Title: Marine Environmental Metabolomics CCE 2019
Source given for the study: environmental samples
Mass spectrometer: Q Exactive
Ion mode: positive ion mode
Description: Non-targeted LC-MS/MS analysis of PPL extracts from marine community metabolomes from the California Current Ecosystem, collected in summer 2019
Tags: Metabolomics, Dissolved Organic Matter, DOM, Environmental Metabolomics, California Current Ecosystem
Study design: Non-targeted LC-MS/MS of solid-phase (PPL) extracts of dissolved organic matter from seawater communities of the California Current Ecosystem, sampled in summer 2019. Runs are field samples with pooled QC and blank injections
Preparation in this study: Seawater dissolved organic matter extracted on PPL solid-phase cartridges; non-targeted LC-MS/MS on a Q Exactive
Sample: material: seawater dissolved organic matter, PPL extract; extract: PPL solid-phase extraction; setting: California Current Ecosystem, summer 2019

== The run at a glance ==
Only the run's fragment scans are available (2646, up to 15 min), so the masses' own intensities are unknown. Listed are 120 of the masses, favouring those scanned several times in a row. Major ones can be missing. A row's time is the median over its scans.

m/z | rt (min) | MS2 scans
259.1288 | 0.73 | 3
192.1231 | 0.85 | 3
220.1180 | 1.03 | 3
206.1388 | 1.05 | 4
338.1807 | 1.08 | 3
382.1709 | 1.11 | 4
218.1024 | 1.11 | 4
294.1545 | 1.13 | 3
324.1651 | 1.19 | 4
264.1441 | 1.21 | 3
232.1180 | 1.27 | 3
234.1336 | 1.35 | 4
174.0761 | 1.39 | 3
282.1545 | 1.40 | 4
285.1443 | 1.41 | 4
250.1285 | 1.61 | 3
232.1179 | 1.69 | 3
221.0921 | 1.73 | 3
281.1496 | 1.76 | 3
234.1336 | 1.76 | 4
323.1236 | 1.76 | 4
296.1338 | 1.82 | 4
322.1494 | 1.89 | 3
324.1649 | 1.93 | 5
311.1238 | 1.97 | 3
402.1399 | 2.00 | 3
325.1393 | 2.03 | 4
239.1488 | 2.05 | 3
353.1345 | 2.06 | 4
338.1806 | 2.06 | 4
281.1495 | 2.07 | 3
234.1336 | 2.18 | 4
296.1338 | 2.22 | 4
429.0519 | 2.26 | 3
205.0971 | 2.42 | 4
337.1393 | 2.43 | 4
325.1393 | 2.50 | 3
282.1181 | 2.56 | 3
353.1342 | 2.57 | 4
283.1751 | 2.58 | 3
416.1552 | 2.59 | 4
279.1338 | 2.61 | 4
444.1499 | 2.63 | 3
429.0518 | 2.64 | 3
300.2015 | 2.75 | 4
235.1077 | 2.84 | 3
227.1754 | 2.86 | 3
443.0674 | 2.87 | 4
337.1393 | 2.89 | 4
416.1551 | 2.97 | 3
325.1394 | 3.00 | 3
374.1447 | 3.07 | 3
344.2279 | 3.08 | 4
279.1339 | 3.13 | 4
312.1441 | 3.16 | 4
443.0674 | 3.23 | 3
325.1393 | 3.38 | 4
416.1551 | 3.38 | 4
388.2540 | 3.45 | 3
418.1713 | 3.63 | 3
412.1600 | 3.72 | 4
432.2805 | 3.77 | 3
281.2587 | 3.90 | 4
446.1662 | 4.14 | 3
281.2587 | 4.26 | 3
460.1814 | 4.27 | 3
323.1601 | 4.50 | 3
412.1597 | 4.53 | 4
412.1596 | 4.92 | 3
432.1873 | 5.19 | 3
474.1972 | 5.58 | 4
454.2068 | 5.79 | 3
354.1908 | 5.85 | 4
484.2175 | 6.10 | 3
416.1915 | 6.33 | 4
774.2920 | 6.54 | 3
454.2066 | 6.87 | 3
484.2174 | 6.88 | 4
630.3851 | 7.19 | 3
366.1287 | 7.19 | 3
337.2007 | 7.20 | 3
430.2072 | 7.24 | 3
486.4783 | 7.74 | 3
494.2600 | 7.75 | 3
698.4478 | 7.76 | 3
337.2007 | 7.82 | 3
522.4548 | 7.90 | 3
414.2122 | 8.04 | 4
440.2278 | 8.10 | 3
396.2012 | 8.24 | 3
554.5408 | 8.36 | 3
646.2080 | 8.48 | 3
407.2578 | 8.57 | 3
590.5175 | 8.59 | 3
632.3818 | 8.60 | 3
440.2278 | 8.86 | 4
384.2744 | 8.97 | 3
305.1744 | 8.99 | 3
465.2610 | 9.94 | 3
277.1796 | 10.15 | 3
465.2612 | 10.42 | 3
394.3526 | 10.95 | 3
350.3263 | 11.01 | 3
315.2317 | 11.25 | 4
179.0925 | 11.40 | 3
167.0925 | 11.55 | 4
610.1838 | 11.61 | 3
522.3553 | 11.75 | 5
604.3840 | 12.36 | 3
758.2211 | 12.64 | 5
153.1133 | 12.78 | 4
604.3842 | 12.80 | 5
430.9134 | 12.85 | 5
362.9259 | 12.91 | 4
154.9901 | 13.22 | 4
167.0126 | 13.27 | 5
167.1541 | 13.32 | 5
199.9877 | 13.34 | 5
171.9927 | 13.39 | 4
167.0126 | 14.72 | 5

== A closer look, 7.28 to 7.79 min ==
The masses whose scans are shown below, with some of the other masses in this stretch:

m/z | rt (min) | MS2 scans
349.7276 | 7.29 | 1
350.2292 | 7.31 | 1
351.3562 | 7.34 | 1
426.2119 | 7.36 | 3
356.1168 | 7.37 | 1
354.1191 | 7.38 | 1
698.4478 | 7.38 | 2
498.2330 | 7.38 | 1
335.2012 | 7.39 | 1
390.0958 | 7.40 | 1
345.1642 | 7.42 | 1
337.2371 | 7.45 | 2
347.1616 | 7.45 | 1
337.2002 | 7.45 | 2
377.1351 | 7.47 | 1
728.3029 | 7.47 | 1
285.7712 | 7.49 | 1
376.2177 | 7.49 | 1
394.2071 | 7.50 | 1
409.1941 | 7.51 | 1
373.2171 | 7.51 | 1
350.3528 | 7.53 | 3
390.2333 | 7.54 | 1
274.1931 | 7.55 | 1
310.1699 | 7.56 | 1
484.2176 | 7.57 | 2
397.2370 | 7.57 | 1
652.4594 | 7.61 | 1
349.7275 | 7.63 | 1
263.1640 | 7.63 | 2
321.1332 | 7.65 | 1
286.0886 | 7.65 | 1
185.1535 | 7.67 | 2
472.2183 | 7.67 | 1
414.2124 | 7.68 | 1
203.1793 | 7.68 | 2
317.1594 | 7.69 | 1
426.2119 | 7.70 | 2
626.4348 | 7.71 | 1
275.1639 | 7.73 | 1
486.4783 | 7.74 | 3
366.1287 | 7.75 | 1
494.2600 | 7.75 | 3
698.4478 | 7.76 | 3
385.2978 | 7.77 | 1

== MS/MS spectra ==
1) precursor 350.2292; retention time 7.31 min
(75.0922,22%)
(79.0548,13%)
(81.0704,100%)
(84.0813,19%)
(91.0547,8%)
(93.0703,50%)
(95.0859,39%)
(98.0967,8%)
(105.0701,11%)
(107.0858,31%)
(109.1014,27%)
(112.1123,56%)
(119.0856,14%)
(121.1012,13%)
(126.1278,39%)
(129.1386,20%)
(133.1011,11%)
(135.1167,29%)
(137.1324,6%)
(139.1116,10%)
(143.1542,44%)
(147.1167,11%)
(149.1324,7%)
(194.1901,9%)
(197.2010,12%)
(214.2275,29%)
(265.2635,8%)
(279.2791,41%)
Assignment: Low-mass fragments fit 149.1324 C11H17+, 147.1167 C11H15+, 143.1542 C8H19N2+, 139.1116 C9H15O+, 137.1324 C10H17+, 135.1167 C10H15+, 133.1011 C10H13+, 129.1386 C7H17N2+, 126.1278 C8H16N+, 121.1012 C9H13+, 119.0856 C9H11+, 112.1123 C7H14N+, 109.1014 C8H13+, 107.0858 C8H11+, 105.0701 C8H9+, 98.0967 C6H12N+, 95.0859 C7H11+, 93.0703 C7H9+, 91.0547 C7H7+, 84.0813 C5H10N+, 81.0704 C6H9+, 79.0548 C6H7+, 75.0922 C3H11N2+. No formula scored well. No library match.

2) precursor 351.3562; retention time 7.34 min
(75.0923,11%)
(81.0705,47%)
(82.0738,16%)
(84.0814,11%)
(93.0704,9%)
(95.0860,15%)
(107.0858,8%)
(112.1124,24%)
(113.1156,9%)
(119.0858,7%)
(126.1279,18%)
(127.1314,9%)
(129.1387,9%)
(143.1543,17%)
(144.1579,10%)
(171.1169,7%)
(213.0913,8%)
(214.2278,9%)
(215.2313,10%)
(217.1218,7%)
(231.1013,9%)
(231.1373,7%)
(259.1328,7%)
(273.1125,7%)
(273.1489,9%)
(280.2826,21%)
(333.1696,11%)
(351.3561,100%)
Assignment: Tentatively CC(C)=CCCC(C)=CCCC(C)=CCNCCCNCCCCN or a related isomer (C22H43N3, [M+H]+). The selected precursor is its M+1 isotope peak.

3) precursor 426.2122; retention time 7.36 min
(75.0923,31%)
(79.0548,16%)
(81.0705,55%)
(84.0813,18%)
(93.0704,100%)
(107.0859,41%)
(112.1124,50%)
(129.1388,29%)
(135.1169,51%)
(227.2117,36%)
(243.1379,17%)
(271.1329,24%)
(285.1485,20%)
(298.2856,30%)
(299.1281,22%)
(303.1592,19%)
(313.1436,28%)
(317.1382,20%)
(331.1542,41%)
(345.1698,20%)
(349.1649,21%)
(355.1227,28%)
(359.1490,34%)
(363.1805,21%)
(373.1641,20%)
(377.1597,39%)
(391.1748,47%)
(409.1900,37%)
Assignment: Best ion formula, uncertain: C21H32NO8+.
Assigned peaks: 79.0548 C6H7+ | 81.0705 C6H9+ | 93.0704 C7H9+ | 107.0859 C8H11+ | 135.1169 C10H15+ | 243.1379 C16H19O2+ loss of C5H13NO6 | 285.1485 C18H21O3+ | 299.1281 C18H19O4+ | 303.1592 C18H23O4+ loss of C3H9NO4 | 313.1436 C19H21O4+ | 317.1382 C18H21O5+ | 331.1542 C19H23O5+ | 345.1698 C20H25O5+ | 349.1649 C19H25O6+ loss of C2H7NO2 | 359.1490 C20H23O6+ | 363.1805 C20H27O6+ loss of CH5NO2 | 377.1597 C20H25O7+ | 391.1748 C21H27O7+ loss of H2O + NH3

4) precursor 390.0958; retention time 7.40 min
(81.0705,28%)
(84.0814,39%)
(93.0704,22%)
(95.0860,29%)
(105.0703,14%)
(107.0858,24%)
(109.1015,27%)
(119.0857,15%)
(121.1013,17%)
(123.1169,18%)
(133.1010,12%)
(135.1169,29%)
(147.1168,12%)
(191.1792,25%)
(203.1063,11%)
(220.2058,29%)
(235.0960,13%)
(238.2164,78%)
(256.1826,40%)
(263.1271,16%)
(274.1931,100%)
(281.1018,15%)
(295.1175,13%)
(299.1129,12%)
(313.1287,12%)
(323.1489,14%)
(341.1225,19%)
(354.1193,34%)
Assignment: Neutral losses: HCl to 354.1193. Low-mass fragments fit 147.1168 C11H15+, 135.1169 C10H15+, 123.1169 C9H15+, 121.1013 C9H13+, 119.0857 C9H11+, 109.1015 C8H13+, 107.0858 C8H11+, 105.0703 C8H9+, 95.0860 C7H11+, 93.0704 C7H9+, 84.0814 C5H10N+, 81.0705 C6H9+. No formula scored well. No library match.

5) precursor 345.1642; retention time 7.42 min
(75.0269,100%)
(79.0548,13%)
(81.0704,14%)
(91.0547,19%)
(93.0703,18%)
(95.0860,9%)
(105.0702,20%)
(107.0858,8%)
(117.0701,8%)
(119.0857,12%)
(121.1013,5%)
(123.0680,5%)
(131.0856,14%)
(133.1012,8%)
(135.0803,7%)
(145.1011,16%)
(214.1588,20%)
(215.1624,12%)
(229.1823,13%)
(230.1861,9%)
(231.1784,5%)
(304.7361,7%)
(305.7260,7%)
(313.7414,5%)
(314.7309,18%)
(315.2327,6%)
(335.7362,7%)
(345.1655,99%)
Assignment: Low-mass fragments fit 145.1011 C11H13+, 135.0803 C9H11O+, 133.1012 C10H13+, 131.0856 C10H11+, 119.0857 C9H11+, 117.0701 C9H9+, 107.0858 C8H11+, 105.0702 C8H9+, 95.0860 C7H11+, 93.0703 C7H9+, 91.0547 C7H7+, 81.0704 C6H9+, 79.0548 C6H7+. No formula scored well. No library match.

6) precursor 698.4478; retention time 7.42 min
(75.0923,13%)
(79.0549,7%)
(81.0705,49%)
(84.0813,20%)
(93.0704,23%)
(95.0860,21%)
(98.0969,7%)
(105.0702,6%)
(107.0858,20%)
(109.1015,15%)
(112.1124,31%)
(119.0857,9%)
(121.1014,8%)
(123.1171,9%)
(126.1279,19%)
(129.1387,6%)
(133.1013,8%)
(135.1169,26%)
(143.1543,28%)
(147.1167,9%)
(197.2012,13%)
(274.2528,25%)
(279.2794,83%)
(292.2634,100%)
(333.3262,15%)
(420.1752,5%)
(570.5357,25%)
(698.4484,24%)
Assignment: Low-mass fragments fit 147.1167 C11H15+, 143.1543 C8H19N2+, 135.1169 C10H15+, 133.1013 C10H13+, 129.1387 C7H17N2+, 126.1279 C8H16N+, 123.1171 C9H15+, 121.1014 C9H13+, 119.0857 C9H11+, 112.1124 C7H14N+, 109.1015 C8H13+, 107.0858 C8H11+, 105.0702 C8H9+, 98.0969 C6H12N+, 95.0860 C7H11+, 93.0704 C7H9+, 84.0813 C5H10N+, 81.0705 C6H9+, 79.0549 C6H7+, 75.0923 C3H11N2+. No formula scored well. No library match.

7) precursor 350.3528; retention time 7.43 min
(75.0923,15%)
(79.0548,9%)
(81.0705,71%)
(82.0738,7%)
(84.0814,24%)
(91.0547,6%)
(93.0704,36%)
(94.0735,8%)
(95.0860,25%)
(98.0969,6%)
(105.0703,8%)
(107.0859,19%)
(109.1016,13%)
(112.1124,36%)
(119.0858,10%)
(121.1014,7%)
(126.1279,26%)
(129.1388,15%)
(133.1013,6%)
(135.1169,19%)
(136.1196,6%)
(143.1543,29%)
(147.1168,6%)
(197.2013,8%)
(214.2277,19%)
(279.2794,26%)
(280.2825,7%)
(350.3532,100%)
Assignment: Tentatively CC(C)=CCCC(C)=CCCC(C)=CCNCCCNCCCCN or a related isomer (C22H43N3, [M+H]+). Class: Organonitrogen compounds.
Assigned peaks: 75.0923 C3H11N2+ | 79.0548 C6H7+ | 81.0705 C6H9+ | 84.0814 C5H10N+ | 91.0547 C7H7+ | 93.0704 C7H9+ | 95.0860 C7H11+ | 98.0969 C6H12N+ | 105.0703 C8H9+ | 107.0859 C8H11+ | 109.1016 C8H13+ | 112.1124 C7H14N+ | 119.0858 C9H11+ | 121.1014 C9H13+ | 126.1279 C8H16N+ | 129.1388 C7H17N2+ | 133.1013 C10H13+ | 135.1169 C10H15+ | 143.1543 C8H19N2+ | 147.1168 C11H15+ | 197.2013 C12H25N2+ loss of C10H19N | 214.2277 C12H28N3+ loss of C10H16 | 279.2794 C18H35N2+ loss of C4H9N | 350.3532 C22H44N3+ (precursor)

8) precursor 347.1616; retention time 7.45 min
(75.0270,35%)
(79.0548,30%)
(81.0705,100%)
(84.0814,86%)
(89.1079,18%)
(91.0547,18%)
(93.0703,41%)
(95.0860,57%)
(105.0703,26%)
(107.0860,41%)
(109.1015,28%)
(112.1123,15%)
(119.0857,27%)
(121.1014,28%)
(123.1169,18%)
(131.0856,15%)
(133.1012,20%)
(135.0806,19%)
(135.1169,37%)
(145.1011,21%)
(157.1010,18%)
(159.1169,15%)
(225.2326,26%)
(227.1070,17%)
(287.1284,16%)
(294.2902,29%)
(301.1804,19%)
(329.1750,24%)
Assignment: Low-mass fragments fit 159.1169 C12H15+, 145.1011 C11H13+, 135.1169 C10H15+, 135.0806 C9H11O+, 133.1012 C10H13+, 131.0856 C10H11+, 123.1169 C9H15+, 121.1014 C9H13+, 119.0857 C9H11+, 112.1123 C7H14N+, 109.1015 C8H13+, 107.0860 C8H11+, 105.0703 C8H9+, 95.0860 C7H11+, 93.0703 C7H9+, 91.0547 C7H7+, 89.1079 C4H13N2+, 84.0814 C5H10N+, 81.0705 C6H9+, 79.0548 C6H7+. No formula scored well. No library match.

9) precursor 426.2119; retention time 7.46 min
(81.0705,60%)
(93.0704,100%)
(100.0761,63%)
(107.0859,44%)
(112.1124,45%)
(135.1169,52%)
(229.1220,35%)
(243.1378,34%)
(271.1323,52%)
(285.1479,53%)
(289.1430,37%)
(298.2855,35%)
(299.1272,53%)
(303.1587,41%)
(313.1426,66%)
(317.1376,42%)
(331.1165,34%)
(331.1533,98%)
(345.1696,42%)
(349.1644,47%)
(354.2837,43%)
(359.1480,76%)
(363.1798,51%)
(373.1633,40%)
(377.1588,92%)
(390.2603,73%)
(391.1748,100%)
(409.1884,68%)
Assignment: The ion is C21H32NO8+.

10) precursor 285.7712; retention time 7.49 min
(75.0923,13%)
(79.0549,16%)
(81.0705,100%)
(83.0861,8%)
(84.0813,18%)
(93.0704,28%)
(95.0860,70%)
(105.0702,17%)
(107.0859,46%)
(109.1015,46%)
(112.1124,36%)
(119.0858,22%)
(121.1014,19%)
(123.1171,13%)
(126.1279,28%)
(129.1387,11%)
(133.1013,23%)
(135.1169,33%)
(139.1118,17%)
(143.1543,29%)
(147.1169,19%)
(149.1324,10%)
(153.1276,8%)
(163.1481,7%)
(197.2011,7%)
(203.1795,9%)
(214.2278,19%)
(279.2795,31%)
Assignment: Low-mass fragments fit 84.0813 C5H10N+, 83.0861 C6H11+, 81.0705 C6H9+, 79.0549 C6H7+, 75.0923 C3H11N2+. No formula scored well. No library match.

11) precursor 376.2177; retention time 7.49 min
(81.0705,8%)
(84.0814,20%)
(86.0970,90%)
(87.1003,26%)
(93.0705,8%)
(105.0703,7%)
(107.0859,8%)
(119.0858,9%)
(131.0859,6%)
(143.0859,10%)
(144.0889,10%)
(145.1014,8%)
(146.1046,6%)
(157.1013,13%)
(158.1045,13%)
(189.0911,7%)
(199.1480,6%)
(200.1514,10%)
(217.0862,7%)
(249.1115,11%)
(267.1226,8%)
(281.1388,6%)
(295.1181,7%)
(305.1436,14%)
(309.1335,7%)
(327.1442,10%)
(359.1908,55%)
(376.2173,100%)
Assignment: Low-mass fragments fit 157.1013 C12H13+, 145.1014 C11H13+, 143.0859 C11H11+, 131.0859 C10H11+, 119.0858 C9H11+, 107.0859 C8H11+, 105.0703 C8H9+, 93.0705 C7H9+, 86.0970 C5H12N+, 84.0814 C5H10N+, 81.0705 C6H9+. No formula scored well. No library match.

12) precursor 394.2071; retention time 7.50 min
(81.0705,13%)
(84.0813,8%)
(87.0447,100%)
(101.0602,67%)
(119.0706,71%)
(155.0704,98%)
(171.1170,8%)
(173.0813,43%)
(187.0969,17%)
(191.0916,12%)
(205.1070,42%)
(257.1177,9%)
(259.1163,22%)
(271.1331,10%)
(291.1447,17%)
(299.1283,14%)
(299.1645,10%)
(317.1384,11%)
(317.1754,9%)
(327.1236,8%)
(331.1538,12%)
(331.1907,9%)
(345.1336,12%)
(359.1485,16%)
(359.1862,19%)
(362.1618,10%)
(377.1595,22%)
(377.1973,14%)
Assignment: C17H32NO9+; most likely C17H28O9 as [M+NH4]+. No structure assigned. Class: Carboxylic acids and derivatives.
Assigned peaks: 81.0705 C6H9+ | 87.0447 C4H7O2+ | 101.0602 C5H9O2+ | 119.0706 C5H11O3+ | 155.0704 C8H11O3+ | 171.1170 C13H15+ | 173.0813 C8H13O4+ | 187.0969 C9H15O4+ | 191.0916 C8H15O5+ | 205.1070 C9H17O5+ loss of C8H15NO4 | 291.1447 C13H23O7+ loss of C4H9NO2

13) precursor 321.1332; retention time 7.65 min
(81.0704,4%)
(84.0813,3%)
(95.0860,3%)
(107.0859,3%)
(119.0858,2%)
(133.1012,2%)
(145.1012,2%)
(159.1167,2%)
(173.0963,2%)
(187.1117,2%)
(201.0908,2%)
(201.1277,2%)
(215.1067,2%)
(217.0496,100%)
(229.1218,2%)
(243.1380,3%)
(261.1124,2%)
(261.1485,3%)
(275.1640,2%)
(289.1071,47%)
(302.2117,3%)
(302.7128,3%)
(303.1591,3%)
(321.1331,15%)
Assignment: C17H21O6+; most likely C17H20O6 as [M+H]+. No structure assigned.
Assigned peaks: 81.0704 C6H9+ | 217.0496 C12H9O4+ loss of C5H12O2 | 289.1071 C16H17O5+ loss of CH4O | 321.1331 C17H21O6+ (precursor)

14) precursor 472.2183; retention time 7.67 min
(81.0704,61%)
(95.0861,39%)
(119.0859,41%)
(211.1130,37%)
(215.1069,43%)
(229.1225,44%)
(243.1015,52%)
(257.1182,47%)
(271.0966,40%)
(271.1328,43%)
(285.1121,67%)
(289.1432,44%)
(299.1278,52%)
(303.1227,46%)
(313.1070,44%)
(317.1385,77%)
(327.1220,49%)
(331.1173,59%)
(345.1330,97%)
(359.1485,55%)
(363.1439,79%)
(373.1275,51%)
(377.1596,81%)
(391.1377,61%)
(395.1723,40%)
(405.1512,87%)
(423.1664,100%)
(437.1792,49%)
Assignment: The ion is C22H34NO10+.
Assigned peaks: 81.0704 C6H9+ | 95.0861 C7H11+ | 119.0859 C9H11+ | 211.1130 C15H15O+ | 215.1069 C14H15O2+ | 229.1225 C15H17O2+ | 243.1015 C15H15O3+ | 257.1182 C16H17O3+ | 289.1432 C17H21O4+ loss of C5H13NO6 | 345.1330 C19H21O6+ | 363.1439 C19H23O7+ | 377.1596 C20H25O7+ | 423.1664 C21H27O9+

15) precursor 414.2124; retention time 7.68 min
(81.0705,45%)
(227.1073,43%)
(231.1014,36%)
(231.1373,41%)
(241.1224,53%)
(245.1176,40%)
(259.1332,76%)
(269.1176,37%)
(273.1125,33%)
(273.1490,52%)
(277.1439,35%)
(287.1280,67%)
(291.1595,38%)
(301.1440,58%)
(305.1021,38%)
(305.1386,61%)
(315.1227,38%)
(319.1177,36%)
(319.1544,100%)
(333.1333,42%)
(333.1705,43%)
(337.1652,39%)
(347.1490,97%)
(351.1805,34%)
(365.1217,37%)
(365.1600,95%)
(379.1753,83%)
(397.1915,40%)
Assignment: C20H32NO8+; most likely C20H28O8 as [M+NH4]+. No structure assigned.
Assigned peaks: 81.0705 C6H9+ | 227.1073 C15H15O2+ | 269.1176 C17H17O3+ | 273.1490 C17H21O3+ | 277.1439 C16H21O4+ loss of C4H11NO4 | 287.1280 C17H19O4+ | 291.1595 C17H23O4+ loss of C3H9NO4 | 301.1440 C18H21O4+ | 305.1386 C17H21O5+ | 315.1227 C18H19O5+ | 319.1177 C17H19O6+ | 319.1544 C18H23O5+ | 333.1333 C18H21O6+ | 333.1705 C19H25O5+ | 337.1652 C18H25O6+ loss of C2H7NO2 | 347.1490 C19H23O6+ | 351.1805 C19H27O6+ loss of CH5NO2 | 365.1600 C19H25O7+ | 379.1753 C20H27O7+ loss of H2O + NH3

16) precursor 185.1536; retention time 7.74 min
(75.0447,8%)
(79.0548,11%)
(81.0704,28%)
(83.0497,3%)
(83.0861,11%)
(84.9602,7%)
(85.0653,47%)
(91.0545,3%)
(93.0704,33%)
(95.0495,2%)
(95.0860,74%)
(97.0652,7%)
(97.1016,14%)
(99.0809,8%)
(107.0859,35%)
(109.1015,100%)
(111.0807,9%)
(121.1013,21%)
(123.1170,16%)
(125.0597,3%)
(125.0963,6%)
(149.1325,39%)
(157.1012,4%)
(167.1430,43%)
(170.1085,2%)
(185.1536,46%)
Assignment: C11H21O2+; most likely C11H20O2 as [M+H]+. No structure assigned.
Assigned peaks: 75.0447 C3H7O2+ loss of C8H14 | 79.0548 C6H7+ | 81.0704 C6H9+ loss of C5H12O2 | 83.0861 C6H11+ loss of C5H10O2 | 85.0653 C5H9O+ loss of C6H12O | 93.0704 C7H9+ | 95.0860 C7H11+ loss of C4H10O2 | 97.0652 C6H9O+ loss of C5H12O | 97.1016 C7H13+ loss of C4H8O2 | 99.0809 C6H11O+ loss of C5H10O | 107.0859 C8H11+ | 109.1015 C8H13+ loss of C3H8O2 | 111.0807 C7H11O+ loss of C4H10O | 121.1013 C9H13+ | 123.1170 C9H15+ loss of C2H6O2 | 125.0963 C8H13O+ loss of C3H8O | 149.1325 C11H17+ loss of 2 H2O | 167.1430 C11H19O+ loss of H2O | 185.1536 C11H21O2+ (precursor)

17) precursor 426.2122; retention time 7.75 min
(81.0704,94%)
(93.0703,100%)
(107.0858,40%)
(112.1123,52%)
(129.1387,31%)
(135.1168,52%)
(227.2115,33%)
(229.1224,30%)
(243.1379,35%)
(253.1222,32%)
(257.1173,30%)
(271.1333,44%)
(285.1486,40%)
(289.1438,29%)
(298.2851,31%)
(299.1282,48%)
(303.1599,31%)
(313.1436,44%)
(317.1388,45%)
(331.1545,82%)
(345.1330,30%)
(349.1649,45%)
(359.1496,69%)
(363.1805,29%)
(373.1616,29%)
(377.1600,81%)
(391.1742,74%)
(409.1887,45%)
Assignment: The ion is C21H32NO8+.
Assigned peaks: 81.0704 C6H9+ | 93.0703 C7H9+ | 107.0858 C8H11+ | 135.1168 C10H15+ | 229.1224 C15H17O2+ loss of C6H15NO6 | 243.1379 C16H19O2+ loss of C5H13NO6 | 285.1486 C18H21O3+ | 289.1438 C17H21O4+ loss of C4H11NO4 | 299.1282 C18H19O4+ | 303.1599 C18H23O4+ loss of C3H9NO4 | 313.1436 C19H21O4+ | 317.1388 C18H21O5+ | 331.1545 C19H23O5+ | 345.1330 C19H21O6+ | 349.1649 C19H25O6+ loss of C2H7NO2 | 359.1496 C20H23O6+ | 363.1805 C20H27O6+ loss of CH5NO2 | 377.1600 C20H25O7+

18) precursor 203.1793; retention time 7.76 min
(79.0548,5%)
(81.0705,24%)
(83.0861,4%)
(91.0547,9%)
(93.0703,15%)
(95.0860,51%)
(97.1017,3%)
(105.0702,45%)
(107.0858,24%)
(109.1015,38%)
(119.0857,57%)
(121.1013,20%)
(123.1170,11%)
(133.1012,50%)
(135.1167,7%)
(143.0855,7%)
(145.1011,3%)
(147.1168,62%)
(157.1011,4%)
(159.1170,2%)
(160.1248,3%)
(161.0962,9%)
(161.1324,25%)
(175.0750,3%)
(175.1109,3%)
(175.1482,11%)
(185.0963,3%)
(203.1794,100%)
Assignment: The ion is C15H23+.
Assigned peaks: 79.0548 C6H7+ loss of C9H16 | 81.0705 C6H9+ loss of C9H14 | 83.0861 C6H11+ loss of C9H12 | 91.0547 C7H7+ loss of C8H16 | 93.0703 C7H9+ loss of C8H14 | 95.0860 C7H11+ loss of C8H12 | 97.1017 C7H13+ loss of C8H10 | 105.0702 C8H9+ loss of C7H14 | 107.0858 C8H11+ loss of C7H12 | 109.1015 C8H13+ loss of C7H10 | 119.0857 C9H11+ loss of C6H12 | 121.1013 C9H13+ loss of C6H10 | 123.1170 C9H15+ loss of C6H8 | 133.1012 C10H13+ loss of C5H10 | 135.1167 C10H15+ loss of C5H8 | 145.1011 C11H13+ loss of C4H10 | 147.1168 C11H15+ loss of C4H8 | 161.1324 C12H17+ loss of C3H6 | 175.1482 C13H19+ loss of C2H4 | 203.1794 C15H23+ (precursor)

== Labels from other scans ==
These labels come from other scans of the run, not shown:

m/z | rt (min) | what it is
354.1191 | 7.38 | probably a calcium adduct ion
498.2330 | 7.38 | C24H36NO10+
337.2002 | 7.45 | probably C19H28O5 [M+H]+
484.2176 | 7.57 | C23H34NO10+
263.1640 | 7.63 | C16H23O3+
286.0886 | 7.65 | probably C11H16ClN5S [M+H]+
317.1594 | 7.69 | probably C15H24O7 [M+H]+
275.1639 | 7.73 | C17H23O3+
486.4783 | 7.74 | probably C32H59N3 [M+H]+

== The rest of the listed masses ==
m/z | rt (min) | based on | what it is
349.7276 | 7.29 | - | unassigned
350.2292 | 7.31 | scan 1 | unassigned
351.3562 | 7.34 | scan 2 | perhaps an isotope peak of C22H44N3+
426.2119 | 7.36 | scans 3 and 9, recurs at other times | tentatively C21H32NO8+ (perhaps background, or a peak's tail)
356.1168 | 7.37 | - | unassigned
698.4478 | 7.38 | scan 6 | unassigned
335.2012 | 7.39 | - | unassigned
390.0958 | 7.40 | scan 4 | unassigned
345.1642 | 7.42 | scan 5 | unassigned
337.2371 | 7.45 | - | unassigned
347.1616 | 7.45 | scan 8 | unassigned
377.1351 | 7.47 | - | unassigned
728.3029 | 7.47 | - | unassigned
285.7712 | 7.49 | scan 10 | unassigned
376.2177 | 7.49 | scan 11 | unassigned
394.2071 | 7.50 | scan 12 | probably C17H28O9 [M+NH4]+
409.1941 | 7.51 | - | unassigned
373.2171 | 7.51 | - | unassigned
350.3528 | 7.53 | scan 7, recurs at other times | tentatively CC(C)=CCCC(C)=CCCC(C)=CCNCCCNCCCCN or an isomer, C22H43N3 [M+H]+ (perhaps background, or a peak's tail)
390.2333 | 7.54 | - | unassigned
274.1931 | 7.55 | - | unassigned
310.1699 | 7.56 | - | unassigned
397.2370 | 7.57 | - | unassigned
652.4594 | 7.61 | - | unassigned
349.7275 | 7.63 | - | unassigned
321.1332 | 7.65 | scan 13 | probably C17H20O6 [M+H]+
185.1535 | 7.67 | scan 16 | probably C11H20O2 [M+H]+
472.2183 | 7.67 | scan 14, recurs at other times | C22H34NO10+ (perhaps background, or a peak's tail)
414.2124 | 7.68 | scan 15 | probably C20H28O8 [M+NH4]+
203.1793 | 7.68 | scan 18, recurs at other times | C15H23+ (perhaps background, or a peak's tail)
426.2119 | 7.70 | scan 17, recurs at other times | C21H32NO8+ (perhaps background, or a peak's tail)
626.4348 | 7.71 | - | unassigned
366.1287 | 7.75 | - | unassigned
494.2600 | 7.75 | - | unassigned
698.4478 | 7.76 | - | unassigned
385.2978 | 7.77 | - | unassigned